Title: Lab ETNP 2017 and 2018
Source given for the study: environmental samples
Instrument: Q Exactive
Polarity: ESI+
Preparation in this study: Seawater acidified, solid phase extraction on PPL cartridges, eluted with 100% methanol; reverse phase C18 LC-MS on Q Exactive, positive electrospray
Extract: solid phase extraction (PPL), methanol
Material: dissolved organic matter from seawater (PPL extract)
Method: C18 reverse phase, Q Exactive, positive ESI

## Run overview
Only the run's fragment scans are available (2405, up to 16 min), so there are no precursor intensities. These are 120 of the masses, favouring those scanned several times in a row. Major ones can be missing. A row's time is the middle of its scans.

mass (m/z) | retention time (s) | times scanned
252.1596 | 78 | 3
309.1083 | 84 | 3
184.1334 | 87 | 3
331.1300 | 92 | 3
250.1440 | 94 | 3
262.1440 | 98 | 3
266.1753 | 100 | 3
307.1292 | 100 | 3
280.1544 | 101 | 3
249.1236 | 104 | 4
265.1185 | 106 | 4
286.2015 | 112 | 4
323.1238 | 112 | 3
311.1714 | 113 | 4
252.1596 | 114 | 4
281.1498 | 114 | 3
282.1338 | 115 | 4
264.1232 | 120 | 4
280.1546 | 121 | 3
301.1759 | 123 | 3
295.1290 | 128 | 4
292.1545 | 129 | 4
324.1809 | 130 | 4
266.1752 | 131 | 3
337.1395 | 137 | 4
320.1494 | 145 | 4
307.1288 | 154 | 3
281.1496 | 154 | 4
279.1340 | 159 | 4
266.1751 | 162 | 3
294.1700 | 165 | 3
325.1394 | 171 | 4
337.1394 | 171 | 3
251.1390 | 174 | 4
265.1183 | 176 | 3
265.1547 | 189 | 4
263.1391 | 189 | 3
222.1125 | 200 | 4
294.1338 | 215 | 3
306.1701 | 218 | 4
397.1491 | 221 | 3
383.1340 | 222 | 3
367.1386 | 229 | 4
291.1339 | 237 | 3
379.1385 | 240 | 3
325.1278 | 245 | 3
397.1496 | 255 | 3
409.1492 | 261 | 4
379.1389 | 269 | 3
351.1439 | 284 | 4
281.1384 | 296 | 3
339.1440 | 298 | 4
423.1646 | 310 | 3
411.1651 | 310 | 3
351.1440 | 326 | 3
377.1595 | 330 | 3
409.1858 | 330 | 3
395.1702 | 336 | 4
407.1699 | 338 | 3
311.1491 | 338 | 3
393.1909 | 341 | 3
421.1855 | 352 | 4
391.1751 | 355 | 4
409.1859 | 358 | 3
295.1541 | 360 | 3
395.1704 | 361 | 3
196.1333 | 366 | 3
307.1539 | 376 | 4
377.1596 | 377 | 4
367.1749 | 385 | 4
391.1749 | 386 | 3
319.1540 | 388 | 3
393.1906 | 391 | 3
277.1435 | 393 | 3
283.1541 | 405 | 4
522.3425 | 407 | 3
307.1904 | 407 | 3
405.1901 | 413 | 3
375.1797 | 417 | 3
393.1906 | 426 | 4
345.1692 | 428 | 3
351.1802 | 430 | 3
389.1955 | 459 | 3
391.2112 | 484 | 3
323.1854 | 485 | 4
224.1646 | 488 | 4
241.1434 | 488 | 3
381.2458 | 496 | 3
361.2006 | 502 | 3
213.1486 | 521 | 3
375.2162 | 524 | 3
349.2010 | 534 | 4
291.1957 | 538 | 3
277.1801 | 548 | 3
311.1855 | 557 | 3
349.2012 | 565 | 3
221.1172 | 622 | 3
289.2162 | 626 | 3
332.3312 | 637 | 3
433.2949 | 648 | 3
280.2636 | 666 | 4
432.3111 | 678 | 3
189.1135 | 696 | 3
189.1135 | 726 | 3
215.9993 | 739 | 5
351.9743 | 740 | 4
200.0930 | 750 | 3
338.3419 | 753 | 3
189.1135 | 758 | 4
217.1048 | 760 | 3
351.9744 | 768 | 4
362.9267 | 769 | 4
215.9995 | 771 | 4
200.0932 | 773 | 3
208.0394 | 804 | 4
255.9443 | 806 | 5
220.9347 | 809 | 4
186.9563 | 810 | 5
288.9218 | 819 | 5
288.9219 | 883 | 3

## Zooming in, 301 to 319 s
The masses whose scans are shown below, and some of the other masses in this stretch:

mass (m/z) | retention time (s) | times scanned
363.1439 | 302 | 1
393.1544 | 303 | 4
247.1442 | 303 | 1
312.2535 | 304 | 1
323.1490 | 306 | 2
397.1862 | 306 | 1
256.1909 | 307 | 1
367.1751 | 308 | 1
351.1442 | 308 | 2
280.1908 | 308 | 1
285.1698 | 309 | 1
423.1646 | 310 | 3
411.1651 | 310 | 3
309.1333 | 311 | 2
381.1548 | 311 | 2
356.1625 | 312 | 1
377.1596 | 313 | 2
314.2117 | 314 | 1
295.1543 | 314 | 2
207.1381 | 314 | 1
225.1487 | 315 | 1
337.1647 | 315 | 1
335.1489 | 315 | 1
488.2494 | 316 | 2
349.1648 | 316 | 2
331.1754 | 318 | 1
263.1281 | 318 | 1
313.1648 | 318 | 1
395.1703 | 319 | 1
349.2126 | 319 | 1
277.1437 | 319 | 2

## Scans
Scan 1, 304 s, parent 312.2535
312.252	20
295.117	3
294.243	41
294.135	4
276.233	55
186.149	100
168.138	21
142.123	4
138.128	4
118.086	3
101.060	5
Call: Ion C18H34NO3+, likely [M+H]+ of C18H33NO3; structure open. Estimated probability 0.86.
Fragment ions: 312.252 = C18H34NO3+ (precursor); 294.243 = C18H32NO2+ (loss of H2O); 276.233 = C18H30NO+ (loss of 2 H2O); 186.149 = C10H20NO2+ (loss of C8H14O); 168.138 = C10H18NO+ (loss of C8H16O2); 101.060 = C5H9O2+

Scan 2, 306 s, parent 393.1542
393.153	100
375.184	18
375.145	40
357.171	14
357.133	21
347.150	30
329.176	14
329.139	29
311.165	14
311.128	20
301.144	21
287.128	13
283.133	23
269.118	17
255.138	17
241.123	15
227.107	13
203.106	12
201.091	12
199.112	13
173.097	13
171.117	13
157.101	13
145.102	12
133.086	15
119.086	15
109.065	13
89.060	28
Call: The ion is C20H25O8+. Estimated probability 1.00.
Fragment ions: 393.153 = C20H25O8+ (precursor); 375.145 = C20H23O7+ (loss of H2O); 357.133 = C20H21O6+ (loss of 2 H2O); 347.150 = C19H23O6+ (loss of CH2O2); 329.139 = C19H21O5+ (loss of CH2O2 + H2O); 311.128 = C19H19O4+; 301.144 = C18H21O4+ (loss of C2H4O4); 287.128 = C17H19O4+ (loss of C3H6O4); 283.133 = C18H19O3+ (loss of C2H6O5); 269.118 = C17H17O3+ (loss of C3H8O5); 255.138 = C17H19O2+ (loss of C3H6O6); 241.123 = C16H17O2+ (loss of C4H8O6); 227.107 = C15H15O2+ (loss of C5H10O6); 203.106 = C13H15O2+ (loss of C7H10O6); 201.091 = C13H13O2+ (loss of C7H12O6); 199.112 = C14H15O+ (loss of C6H10O7); 173.097 = C12H13O+; 171.117 = C13H15+; 157.101 = C12H13+; 119.086 = C9H11+; 109.065 = C7H9O+; 89.060 = C4H9O2+

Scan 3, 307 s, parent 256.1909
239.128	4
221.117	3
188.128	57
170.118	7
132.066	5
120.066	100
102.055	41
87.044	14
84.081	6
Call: The ion is C14H26NO3+. Estimated probability 0.99.
Fragment ions: 188.128 = C9H18NO3+ (loss of C5H8); 170.118 = C9H16NO2+ (loss of C5H10O); 132.066 = C5H10NO3+ (loss of C9H16); 120.066 = C4H10NO3+ (loss of C10H16); 102.055 = C4H8NO2+ (loss of C10H18O); 87.044 = C4H7O2+ (loss of C10H19NO); 84.081 = C5H10N+ (loss of C9H16O3)

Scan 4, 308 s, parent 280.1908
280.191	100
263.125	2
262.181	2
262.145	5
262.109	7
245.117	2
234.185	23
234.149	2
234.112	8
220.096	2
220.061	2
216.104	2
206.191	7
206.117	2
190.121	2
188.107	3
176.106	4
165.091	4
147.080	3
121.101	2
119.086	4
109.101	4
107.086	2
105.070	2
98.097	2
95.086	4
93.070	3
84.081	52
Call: The ion is C16H26NO3+. Estimated probability 0.99.
Fragment ions: 280.191 = C16H26NO3+ (precursor); 234.185 = C15H24NO+ (loss of CH2O2); 206.191 = C14H24N+ (loss of C2H2O3); 176.106 = C11H14NO+ (loss of C5H12O2); 165.091 = C10H13O2+ (loss of C6H13NO); 147.080 = C10H11O+ (loss of C6H15NO2); 119.086 = C9H11+ (loss of C7H15NO3); 109.101 = C8H13+ (loss of C8H13NO3); 98.097 = C6H12N+ (loss of C10H14O3); 95.086 = C7H11+ (loss of C9H15NO3); 93.070 = C7H9+ (loss of C9H17NO3); 84.081 = C5H10N+ (loss of C11H16O3)

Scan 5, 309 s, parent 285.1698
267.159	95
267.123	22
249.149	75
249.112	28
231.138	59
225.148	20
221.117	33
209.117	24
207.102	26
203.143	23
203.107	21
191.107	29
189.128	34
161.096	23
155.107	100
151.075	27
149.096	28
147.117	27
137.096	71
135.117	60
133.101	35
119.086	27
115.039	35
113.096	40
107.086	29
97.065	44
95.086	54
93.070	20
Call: The ion is C15H25O5+. Estimated probability 1.00.
Fragment ions: 267.159 = C15H23O4+ (loss of H2O); 249.149 = C15H21O3+ (loss of 2 H2O); 231.138 = C15H19O2+ (loss of 3 H2O); 225.148 = C13H21O3+ (loss of C2H4O2); 221.117 = C13H17O3+; 209.117 = C12H17O3+ (loss of C3H8O2); 207.102 = C12H15O3+; 203.143 = C14H19O+; 203.107 = C13H15O2+; 191.107 = C12H15O2+; 189.128 = C13H17O+; 155.107 = C9H15O2+ (loss of C6H10O3); 151.075 = C9H11O2+ (loss of C6H14O3); 149.096 = C10H13O+ (loss of C5H12O4); 147.117 = C11H15+ (loss of C4H10O5); 137.096 = C9H13O+ (loss of C6H12O4); 135.117 = C10H15+ (loss of C5H10O5); 119.086 = C9H11+ (loss of C6H14O5); 115.039 = C5H7O3+ (loss of C10H18O2); 113.096 = C7H13O+ (loss of C8H12O4); 107.086 = C8H11+ (loss of C7H14O5); 97.065 = C6H9O+ (loss of C9H16O4); 95.086 = C7H11+ (loss of C8H14O5); 93.070 = C7H9+ (loss of C8H16O5)

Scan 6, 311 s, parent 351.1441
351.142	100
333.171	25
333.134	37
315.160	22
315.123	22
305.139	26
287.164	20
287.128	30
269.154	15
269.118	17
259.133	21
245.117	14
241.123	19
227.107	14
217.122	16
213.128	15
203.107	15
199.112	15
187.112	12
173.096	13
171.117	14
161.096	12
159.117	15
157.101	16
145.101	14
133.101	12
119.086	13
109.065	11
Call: The ion is C18H23O7+. Estimated probability 1.00.
Fragment ions: 351.142 = C18H23O7+ (precursor); 333.134 = C18H21O6+ (loss of H2O); 315.123 = C18H19O5+ (loss of 2 H2O); 305.139 = C17H21O5+ (loss of CH2O2); 287.128 = C17H19O4+ (loss of CH2O2 + H2O); 269.118 = C17H17O3+; 259.133 = C16H19O3+ (loss of C2H4O4); 245.117 = C15H17O3+ (loss of C3H6O4); 241.123 = C16H17O2+ (loss of C2H6O5); 227.107 = C15H15O2+ (loss of C3H8O5); 217.122 = C14H17O2+ (loss of C4H6O5); 213.128 = C15H17O+ (loss of C3H6O6); 203.107 = C13H15O2+ (loss of C5H8O5); 199.112 = C14H15O+ (loss of C4H8O6); 187.112 = C13H15O+ (loss of C5H8O6); 173.096 = C12H13O+ (loss of C6H10O6); 171.117 = C13H15+ (loss of C5H8O7); 161.096 = C11H13O+ (loss of C7H10O6); 159.117 = C12H15+ (loss of C6H8O7); 157.101 = C12H13+ (loss of C6H10O7); 119.086 = C9H11+; 109.065 = C7H9O+

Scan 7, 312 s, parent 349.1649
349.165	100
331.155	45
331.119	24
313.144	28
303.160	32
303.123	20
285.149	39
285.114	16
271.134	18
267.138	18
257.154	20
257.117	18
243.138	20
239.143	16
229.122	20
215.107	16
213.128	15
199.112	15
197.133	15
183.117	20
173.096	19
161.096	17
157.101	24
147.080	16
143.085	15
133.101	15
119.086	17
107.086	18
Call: The ion is C19H25O6+. Estimated probability 1.00.
Fragment ions: 349.165 = C19H25O6+ (precursor); 331.155 = C19H23O5+ (loss of H2O); 313.144 = C19H21O4+ (loss of 2 H2O); 303.160 = C18H23O4+ (loss of CH2O2); 303.123 = C17H19O5+ (loss of C2H6O); 285.149 = C18H21O3+ (loss of CH2O2 + H2O); 271.134 = C17H19O3+ (loss of C2H6O3); 267.138 = C18H19O2+; 257.154 = C17H21O2+ (loss of C2H4O4); 257.117 = C16H17O3+ (loss of C3H8O3); 243.138 = C16H19O2+ (loss of C3H6O4); 239.143 = C17H19O+ (loss of C2H6O5); 229.122 = C15H17O2+ (loss of C4H8O4); 215.107 = C14H15O2+ (loss of C5H10O4); 213.128 = C15H17O+ (loss of C4H8O5); 199.112 = C14H15O+ (loss of C5H10O5); 197.133 = C15H17+ (loss of C4H8O6); 183.117 = C14H15+ (loss of C5H10O6); 173.096 = C12H13O+ (loss of C7H12O5); 161.096 = C11H13O+ (loss of C8H12O5); 157.101 = C12H13+ (loss of C7H12O6); 147.080 = C10H11O+; 143.085 = C11H11+; 119.086 = C9H11+; 107.086 = C8H11+

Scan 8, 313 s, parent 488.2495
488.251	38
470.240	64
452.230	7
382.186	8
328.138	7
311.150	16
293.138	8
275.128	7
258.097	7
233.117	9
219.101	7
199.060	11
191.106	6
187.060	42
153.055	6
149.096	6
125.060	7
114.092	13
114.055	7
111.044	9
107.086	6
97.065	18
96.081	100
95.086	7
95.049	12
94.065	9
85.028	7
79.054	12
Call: The ion is C23H38NO10+. Estimated probability 0.98.
Fragment ions: 488.251 = C23H38NO10+ (precursor); 470.240 = C23H36NO9+ (loss of H2O); 382.186 = C19H28NO7+ (loss of C4H10O3); 328.138 = C15H22NO7+ (loss of C8H16O3); 311.150 = C16H23O6+ (loss of C7H15NO4); 293.138 = C16H21O5+ (loss of C7H17NO5); 258.097 = C11H16NO6+; 233.117 = C14H17O3+; 219.101 = C13H15O3+; 199.060 = C9H11O5+; 191.106 = C12H15O2+; 187.060 = C8H11O5+; 153.055 = C8H9O3+; 149.096 = C10H13O+; 125.060 = C7H9O2+; 114.092 = C6H12NO+; 114.055 = C5H8NO2+; 111.044 = C6H7O2+; 107.086 = C8H11+; 97.065 = C6H9O+; 96.081 = C6H10N+; 95.086 = C7H11+; 95.049 = C6H7O+; 94.065 = C6H8N+; 85.028 = C4H5O2+; 79.054 = C6H7+

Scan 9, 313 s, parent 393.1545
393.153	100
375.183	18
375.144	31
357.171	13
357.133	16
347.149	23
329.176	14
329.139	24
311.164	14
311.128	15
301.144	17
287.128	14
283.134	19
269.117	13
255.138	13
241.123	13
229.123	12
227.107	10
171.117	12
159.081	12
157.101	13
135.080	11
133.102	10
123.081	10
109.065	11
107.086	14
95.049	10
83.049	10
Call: The ion is C20H25O8+. Estimated probability 1.00.
Fragment ions: 393.153 = C20H25O8+ (precursor); 375.144 = C20H23O7+ (loss of H2O); 357.133 = C20H21O6+ (loss of 2 H2O); 347.149 = C19H23O6+ (loss of CH2O2); 329.139 = C19H21O5+ (loss of CH2O2 + H2O); 311.128 = C19H19O4+; 301.144 = C18H21O4+ (loss of C2H4O4); 287.128 = C17H19O4+ (loss of C3H6O4); 283.134 = C18H19O3+ (loss of C2H6O5); 269.117 = C17H17O3+ (loss of C3H8O5); 255.138 = C17H19O2+ (loss of C3H6O6); 241.123 = C16H17O2+ (loss of C4H8O6); 229.123 = C15H17O2+ (loss of C5H8O6); 227.107 = C15H15O2+ (loss of C5H10O6); 171.117 = C13H15+; 159.081 = C11H11O+; 157.101 = C12H13+; 135.080 = C9H11O+; 123.081 = C8H11O+; 109.065 = C7H9O+; 107.086 = C8H11+; 95.049 = C6H7O+; 83.049 = C5H7O+

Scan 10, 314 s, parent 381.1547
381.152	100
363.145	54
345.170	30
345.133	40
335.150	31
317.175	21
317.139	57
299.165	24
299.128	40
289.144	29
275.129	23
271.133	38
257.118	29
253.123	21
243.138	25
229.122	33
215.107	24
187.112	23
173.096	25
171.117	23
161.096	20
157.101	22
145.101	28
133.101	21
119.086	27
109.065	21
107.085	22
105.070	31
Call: Ion C19H25O8+, likely [M+H]+ of C19H24O8; structure open. Estimated probability 0.96.
Fragment ions: 381.152 = C19H25O8+ (precursor); 363.145 = C19H23O7+ (loss of H2O); 345.133 = C19H21O6+ (loss of 2 H2O); 335.150 = C18H23O6+ (loss of CH2O2); 317.139 = C18H21O5+ (loss of CH2O2 + H2O); 299.128 = C18H19O4+; 289.144 = C17H21O4+ (loss of C2H4O4); 275.129 = C16H19O4+ (loss of C3H6O4); 271.133 = C17H19O3+ (loss of C2H6O5); 257.118 = C16H17O3+ (loss of C3H8O5); 253.123 = C17H17O2+; 243.138 = C16H19O2+ (loss of C3H6O6); 229.122 = C15H17O2+ (loss of C4H8O6); 215.107 = C14H15O2+ (loss of C5H10O6); 187.112 = C13H15O+ (loss of C6H10O7); 173.096 = C12H13O+; 171.117 = C13H15+; 161.096 = C11H13O+; 157.101 = C12H13+; 119.086 = C9H11+; 109.065 = C7H9O+; 107.085 = C8H11+; 105.070 = C8H9+

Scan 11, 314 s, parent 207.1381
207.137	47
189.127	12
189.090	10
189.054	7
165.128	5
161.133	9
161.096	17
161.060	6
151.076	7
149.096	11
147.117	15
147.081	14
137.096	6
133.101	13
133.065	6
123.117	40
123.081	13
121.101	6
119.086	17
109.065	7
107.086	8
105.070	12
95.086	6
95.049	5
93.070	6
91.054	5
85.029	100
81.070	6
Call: The ion is C13H19O2+. Estimated probability 0.99.
Fragment ions: 207.137 = C13H19O2+ (precursor); 189.127 = C13H17O+ (loss of H2O); 165.128 = C11H17O+ (loss of C2H2O); 161.133 = C12H17+ (loss of CH2O2); 161.096 = C11H13O+ (loss of C2H6O); 151.076 = C9H11O2+ (loss of C4H8); 149.096 = C10H13O+ (loss of C3H6O); 147.117 = C11H15+ (loss of C2H4O2); 147.081 = C10H11O+ (loss of C3H8O); 137.096 = C9H13O+ (loss of C4H6O); 133.065 = C9H9O+ (loss of C4H10O); 123.117 = C9H15+ (loss of C4H4O2); 123.081 = C8H11O+ (loss of C5H8O); 119.086 = C9H11+ (loss of C4H8O2); 109.065 = C7H9O+ (loss of C6H10O); 107.086 = C8H11+ (loss of C5H8O2); 105.070 = C8H9+ (loss of C5H10O2); 95.086 = C7H11+ (loss of C6H8O2); 95.049 = C6H7O+ (loss of C7H12O); 93.070 = C7H9+ (loss of C6H10O2); 91.054 = C7H7+ (loss of C6H12O2); 85.029 = C4H5O2+ (loss of C9H14); 81.070 = C6H9+ (loss of C7H10O2)

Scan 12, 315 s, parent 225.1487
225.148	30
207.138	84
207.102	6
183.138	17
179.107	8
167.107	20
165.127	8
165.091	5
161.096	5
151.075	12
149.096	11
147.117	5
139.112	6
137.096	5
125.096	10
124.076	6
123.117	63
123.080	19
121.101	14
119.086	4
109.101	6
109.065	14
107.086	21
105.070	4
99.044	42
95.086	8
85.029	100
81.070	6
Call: The ion is C13H21O3+. Estimated probability 1.00.
Fragment ions: 225.148 = C13H21O3+ (precursor); 207.138 = C13H19O2+ (loss of H2O); 183.138 = C11H19O2+ (loss of C2H2O); 179.107 = C11H15O2+ (loss of C2H6O); 167.107 = C10H15O2+ (loss of C3H6O); 165.127 = C11H17O+ (loss of C2H4O2); 165.091 = C10H13O2+ (loss of C3H8O); 161.096 = C11H13O+; 151.075 = C9H11O2+ (loss of C4H10O); 149.096 = C10H13O+ (loss of C3H8O2); 147.117 = C11H15+ (loss of C2H6O3); 139.112 = C9H15O+ (loss of C4H6O2); 137.096 = C9H13O+ (loss of C4H8O2); 125.096 = C8H13O+ (loss of C5H8O2); 123.117 = C9H15+ (loss of C4H6O3); 123.080 = C8H11O+ (loss of C5H10O2); 119.086 = C9H11+ (loss of C4H10O3); 109.101 = C8H13+ (loss of C5H8O3); 109.065 = C7H9O+ (loss of C6H12O2); 107.086 = C8H11+ (loss of C5H10O3); 105.070 = C8H9+ (loss of C5H12O3); 99.044 = C5H7O2+ (loss of C8H14O); 95.086 = C7H11+ (loss of C6H10O3); 85.029 = C4H5O2+ (loss of C9H16O); 81.070 = C6H9+ (loss of C7H12O3)

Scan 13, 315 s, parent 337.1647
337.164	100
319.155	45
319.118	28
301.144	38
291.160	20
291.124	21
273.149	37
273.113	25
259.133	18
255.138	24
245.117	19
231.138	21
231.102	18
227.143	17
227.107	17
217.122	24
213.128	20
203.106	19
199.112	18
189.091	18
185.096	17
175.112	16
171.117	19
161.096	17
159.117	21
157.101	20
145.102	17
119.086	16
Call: Ion C18H25O6+, likely [M+H]+ of C18H24O6; structure open. Estimated probability 0.95.
Fragment ions: 337.164 = C18H25O6+ (precursor); 319.155 = C18H23O5+ (loss of H2O); 301.144 = C18H21O4+ (loss of 2 H2O); 291.160 = C17H23O4+ (loss of CH2O2); 291.124 = C16H19O5+ (loss of C2H6O); 273.149 = C17H21O3+ (loss of CH2O2 + H2O); 273.113 = C16H17O4+; 259.133 = C16H19O3+ (loss of C2H6O3); 255.138 = C17H19O2+; 245.117 = C15H17O3+ (loss of C3H8O3); 231.138 = C15H19O2+ (loss of C3H6O4); 231.102 = C14H15O3+ (loss of C4H10O3); 227.143 = C16H19O+ (loss of C2H6O5); 227.107 = C15H15O2+; 217.122 = C14H17O2+ (loss of C4H8O4); 213.128 = C15H17O+ (loss of C3H8O5); 203.106 = C13H15O2+ (loss of C5H10O4); 199.112 = C14H15O+ (loss of C4H10O5); 189.091 = C12H13O2+ (loss of C6H12O4); 185.096 = C13H13O+ (loss of C5H12O5); 175.112 = C12H15O+ (loss of C6H10O5); 171.117 = C13H15+ (loss of C5H10O6); 161.096 = C11H13O+ (loss of C7H12O5); 159.117 = C12H15+ (loss of C6H10O6); 157.101 = C12H13+ (loss of C6H12O6); 119.086 = C9H11+

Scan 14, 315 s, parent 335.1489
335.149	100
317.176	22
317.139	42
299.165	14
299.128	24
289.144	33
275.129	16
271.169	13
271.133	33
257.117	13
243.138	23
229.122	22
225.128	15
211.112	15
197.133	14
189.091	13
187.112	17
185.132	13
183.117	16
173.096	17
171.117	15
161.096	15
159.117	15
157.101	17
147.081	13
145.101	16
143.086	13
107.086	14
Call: The ion is C18H23O6+. Estimated probability 1.00.
Fragment ions: 335.149 = C18H23O6+ (precursor); 317.139 = C18H21O5+ (loss of H2O); 299.128 = C18H19O4+ (loss of 2 H2O); 289.144 = C17H21O4+ (loss of CH2O2); 275.129 = C16H19O4+ (loss of C2H4O2); 271.133 = C17H19O3+ (loss of CH2O2 + H2O); 257.117 = C16H17O3+ (loss of C2H6O3); 243.138 = C16H19O2+ (loss of C2H4O4); 229.122 = C15H17O2+ (loss of C3H6O4); 225.128 = C16H17O+ (loss of C2H6O5); 211.112 = C15H15O+ (loss of C3H8O5); 197.133 = C15H17+ (loss of C3H6O6); 189.091 = C12H13O2+ (loss of C6H10O4); 187.112 = C13H15O+ (loss of C5H8O5); 185.132 = C14H17+ (loss of C4H6O6); 183.117 = C14H15+ (loss of C4H8O6); 173.096 = C12H13O+ (loss of C6H10O5); 171.117 = C13H15+ (loss of C5H8O6); 161.096 = C11H13O+ (loss of C7H10O5); 159.117 = C12H15+ (loss of C6H8O6); 157.101 = C12H13+ (loss of C6H10O6); 147.081 = C10H11O+ (loss of C8H12O5); 143.086 = C11H11+ (loss of C7H12O6); 107.086 = C8H11+

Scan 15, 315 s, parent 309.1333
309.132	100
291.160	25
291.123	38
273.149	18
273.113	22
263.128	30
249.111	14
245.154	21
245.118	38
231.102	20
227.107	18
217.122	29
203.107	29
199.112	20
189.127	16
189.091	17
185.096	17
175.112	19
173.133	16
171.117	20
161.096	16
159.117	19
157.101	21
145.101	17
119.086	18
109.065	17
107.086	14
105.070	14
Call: Ion C16H21O6+, likely [M+H]+ of C16H20O6; structure open. Estimated probability 0.94.
Fragment ions: 309.132 = C16H21O6+ (precursor); 291.123 = C16H19O5+ (loss of H2O); 273.113 = C16H17O4+ (loss of 2 H2O); 263.128 = C15H19O4+ (loss of CH2O2); 245.118 = C15H17O3+ (loss of CH2O2 + H2O); 231.102 = C14H15O3+ (loss of C2H6O3); 227.107 = C15H15O2+; 217.122 = C14H17O2+ (loss of C2H4O4); 203.107 = C13H15O2+ (loss of C3H6O4); 199.112 = C14H15O+ (loss of C2H6O5); 189.127 = C13H17O+ (loss of C3H4O5); 189.091 = C12H13O2+ (loss of C4H8O4); 185.096 = C13H13O+ (loss of C3H8O5); 175.112 = C12H15O+ (loss of C4H6O5); 173.133 = C13H17+ (loss of C3H4O6); 171.117 = C13H15+ (loss of C3H6O6); 161.096 = C11H13O+ (loss of C5H8O5); 159.117 = C12H15+ (loss of C4H6O6); 157.101 = C12H13+ (loss of C4H8O6); 119.086 = C9H11+ (loss of C7H10O6); 109.065 = C7H9O+; 107.086 = C8H11+; 105.070 = C8H9+

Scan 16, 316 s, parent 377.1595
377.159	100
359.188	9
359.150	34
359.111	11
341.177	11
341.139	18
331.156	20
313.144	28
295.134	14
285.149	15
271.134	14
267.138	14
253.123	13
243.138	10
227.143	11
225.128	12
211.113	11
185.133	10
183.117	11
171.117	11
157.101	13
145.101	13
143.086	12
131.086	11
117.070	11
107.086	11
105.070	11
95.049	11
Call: The ion is C20H25O7+. Estimated probability 1.00.
Fragment ions: 377.159 = C20H25O7+ (precursor); 359.150 = C20H23O6+ (loss of H2O); 341.139 = C20H21O5+ (loss of 2 H2O); 313.144 = C19H21O4+ (loss of CH2O2 + H2O); 295.134 = C19H19O3+; 285.149 = C18H21O3+ (loss of C2H4O4); 271.134 = C17H19O3+ (loss of C3H6O4); 267.138 = C18H19O2+ (loss of C2H6O5); 253.123 = C17H17O2+ (loss of C3H8O5); 243.138 = C16H19O2+ (loss of C4H6O5); 227.143 = C16H19O+ (loss of C4H6O6); 225.128 = C16H17O+ (loss of C4H8O6); 211.113 = C15H15O+ (loss of C5H10O6); 185.133 = C14H17+ (loss of C6H8O7); 183.117 = C14H15+ (loss of C6H10O7); 171.117 = C13H15+; 157.101 = C12H13+; 143.086 = C11H11+; 131.086 = C10H11+; 117.070 = C9H9+; 107.086 = C8H11+; 105.070 = C8H9+; 95.049 = C6H7O+

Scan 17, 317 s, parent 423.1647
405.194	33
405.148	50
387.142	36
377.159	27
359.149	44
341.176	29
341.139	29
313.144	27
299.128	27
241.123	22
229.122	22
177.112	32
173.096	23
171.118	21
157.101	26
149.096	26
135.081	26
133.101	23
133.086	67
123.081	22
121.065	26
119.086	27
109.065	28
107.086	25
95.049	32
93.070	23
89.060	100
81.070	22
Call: Ion C21H27O9+, likely [M+H]+ of C21H26O9; structure open. Estimated probability 0.90.
Fragment ions: 377.159 = C20H25O7+ (loss of CH2O2); 359.149 = C20H23O6+ (loss of CH2O2 + H2O); 341.139 = C20H21O5+; 313.144 = C19H21O4+ (loss of C2H6O5); 299.128 = C18H19O4+ (loss of C3H8O5); 241.123 = C16H17O2+ (loss of C5H10O7); 229.122 = C15H17O2+ (loss of C6H10O7); 177.112 = C8H17O4+; 173.096 = C12H13O+; 171.118 = C13H15+; 157.101 = C12H13+; 149.096 = C10H13O+; 135.081 = C9H11O+; 123.081 = C8H11O+; 121.065 = C8H9O+; 119.086 = C9H11+; 109.065 = C7H9O+; 107.086 = C8H11+; 95.049 = C6H7O+; 93.070 = C7H9+; 89.060 = C4H9O2+; 81.070 = C6H9+

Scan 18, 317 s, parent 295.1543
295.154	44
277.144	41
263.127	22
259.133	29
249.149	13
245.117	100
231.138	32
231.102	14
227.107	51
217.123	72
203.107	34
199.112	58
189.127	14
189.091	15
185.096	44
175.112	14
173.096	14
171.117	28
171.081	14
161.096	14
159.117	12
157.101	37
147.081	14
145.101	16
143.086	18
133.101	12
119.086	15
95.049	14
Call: Ion C16H23O5+, likely [M+H]+ of C16H22O5; structure open. Estimated probability 0.86.
Fragment ions: 295.154 = C16H23O5+ (precursor); 277.144 = C16H21O4+ (loss of H2O); 263.127 = C15H19O4+ (loss of CH4O); 259.133 = C16H19O3+ (loss of 2 H2O); 249.149 = C15H21O3+ (loss of CH2O2); 245.117 = C15H17O3+; 231.138 = C15H19O2+ (loss of CH2O2 + H2O); 231.102 = C14H15O3+; 227.107 = C15H15O2+; 217.123 = C14H17O2+ (loss of C2H6O3); 203.107 = C13H15O2+ (loss of C3H8O3); 199.112 = C14H15O+; 189.127 = C13H17O+ (loss of C3H6O4); 189.091 = C12H13O2+ (loss of C4H10O3); 185.096 = C13H13O+; 175.112 = C12H15O+ (loss of C4H8O4); 173.096 = C12H13O+ (loss of C4H10O4); 171.117 = C13H15+ (loss of C3H8O5); 161.096 = C11H13O+ (loss of C5H10O4); 159.117 = C12H15+ (loss of C4H8O5); 157.101 = C12H13+ (loss of C4H10O5); 147.081 = C10H11O+ (loss of C6H12O4); 143.086 = C11H11+ (loss of C5H12O5); 119.086 = C9H11+ (loss of C7H12O5); 95.049 = C6H7O+
Candidates for C16H22O5 [M+H]+, with the chance of each: C=C1C(=O)OC2C1CCC(C)=C(CCC(=O)OC)C2(C)O, p=0.05; C=C1C(=O)OC2C1CCC(C)C1(O)C(OC)CC(=O)C21C, p=0.05; none of these, p=0.90

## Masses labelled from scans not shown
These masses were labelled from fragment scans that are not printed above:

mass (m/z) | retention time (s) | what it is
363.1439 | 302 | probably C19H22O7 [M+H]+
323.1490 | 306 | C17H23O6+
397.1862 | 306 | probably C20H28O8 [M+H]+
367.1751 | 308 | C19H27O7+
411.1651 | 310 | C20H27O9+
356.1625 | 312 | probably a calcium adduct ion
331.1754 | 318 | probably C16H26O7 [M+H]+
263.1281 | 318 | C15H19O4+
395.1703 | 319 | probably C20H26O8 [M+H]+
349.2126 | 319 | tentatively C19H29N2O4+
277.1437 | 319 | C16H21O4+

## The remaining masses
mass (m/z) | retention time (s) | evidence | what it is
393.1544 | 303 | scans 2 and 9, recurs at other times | C20H25O8+ (perhaps background, or a peak's tail)
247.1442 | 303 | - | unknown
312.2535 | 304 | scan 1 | probably C18H33NO3 [M+H]+
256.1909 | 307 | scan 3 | C14H26NO3+
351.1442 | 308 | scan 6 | C18H23O7+
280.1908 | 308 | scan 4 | C16H26NO3+
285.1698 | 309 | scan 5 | C15H25O5+
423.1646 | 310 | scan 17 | probably C21H26O9 [M+H]+
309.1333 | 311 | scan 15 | probably C16H20O6 [M+H]+
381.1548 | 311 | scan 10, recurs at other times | probably C19H24O8 [M+H]+ (perhaps background, or a peak's tail)
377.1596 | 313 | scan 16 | C20H25O7+
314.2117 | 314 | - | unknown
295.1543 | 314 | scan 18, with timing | probably [M+H-2H2O]+ of the molecule that gives 331.1754 (C16H26O7)
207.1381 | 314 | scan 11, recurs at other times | C13H19O2+ (perhaps background, or a peak's tail)
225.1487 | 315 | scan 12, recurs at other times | C13H21O3+ (perhaps background, or a peak's tail)
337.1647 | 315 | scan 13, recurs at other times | probably C18H24O6 [M+H]+ (perhaps background, or a peak's tail)
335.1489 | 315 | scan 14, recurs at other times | C18H23O6+ (perhaps background, or a peak's tail)
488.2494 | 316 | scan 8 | C23H38NO10+
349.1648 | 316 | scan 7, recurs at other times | C19H25O6+ (perhaps background, or a peak's tail)
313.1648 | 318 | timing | probably [M+H-H2O]+ of the molecule that gives 331.1754 (C16H26O7)

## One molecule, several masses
- At 318 s, 3 masses probably come from one molecule, C16H26O7: 331.1754 [M+H]+, 313.1648 [M+H-H2O]+ and 295.1543 [M+H-2H2O]+.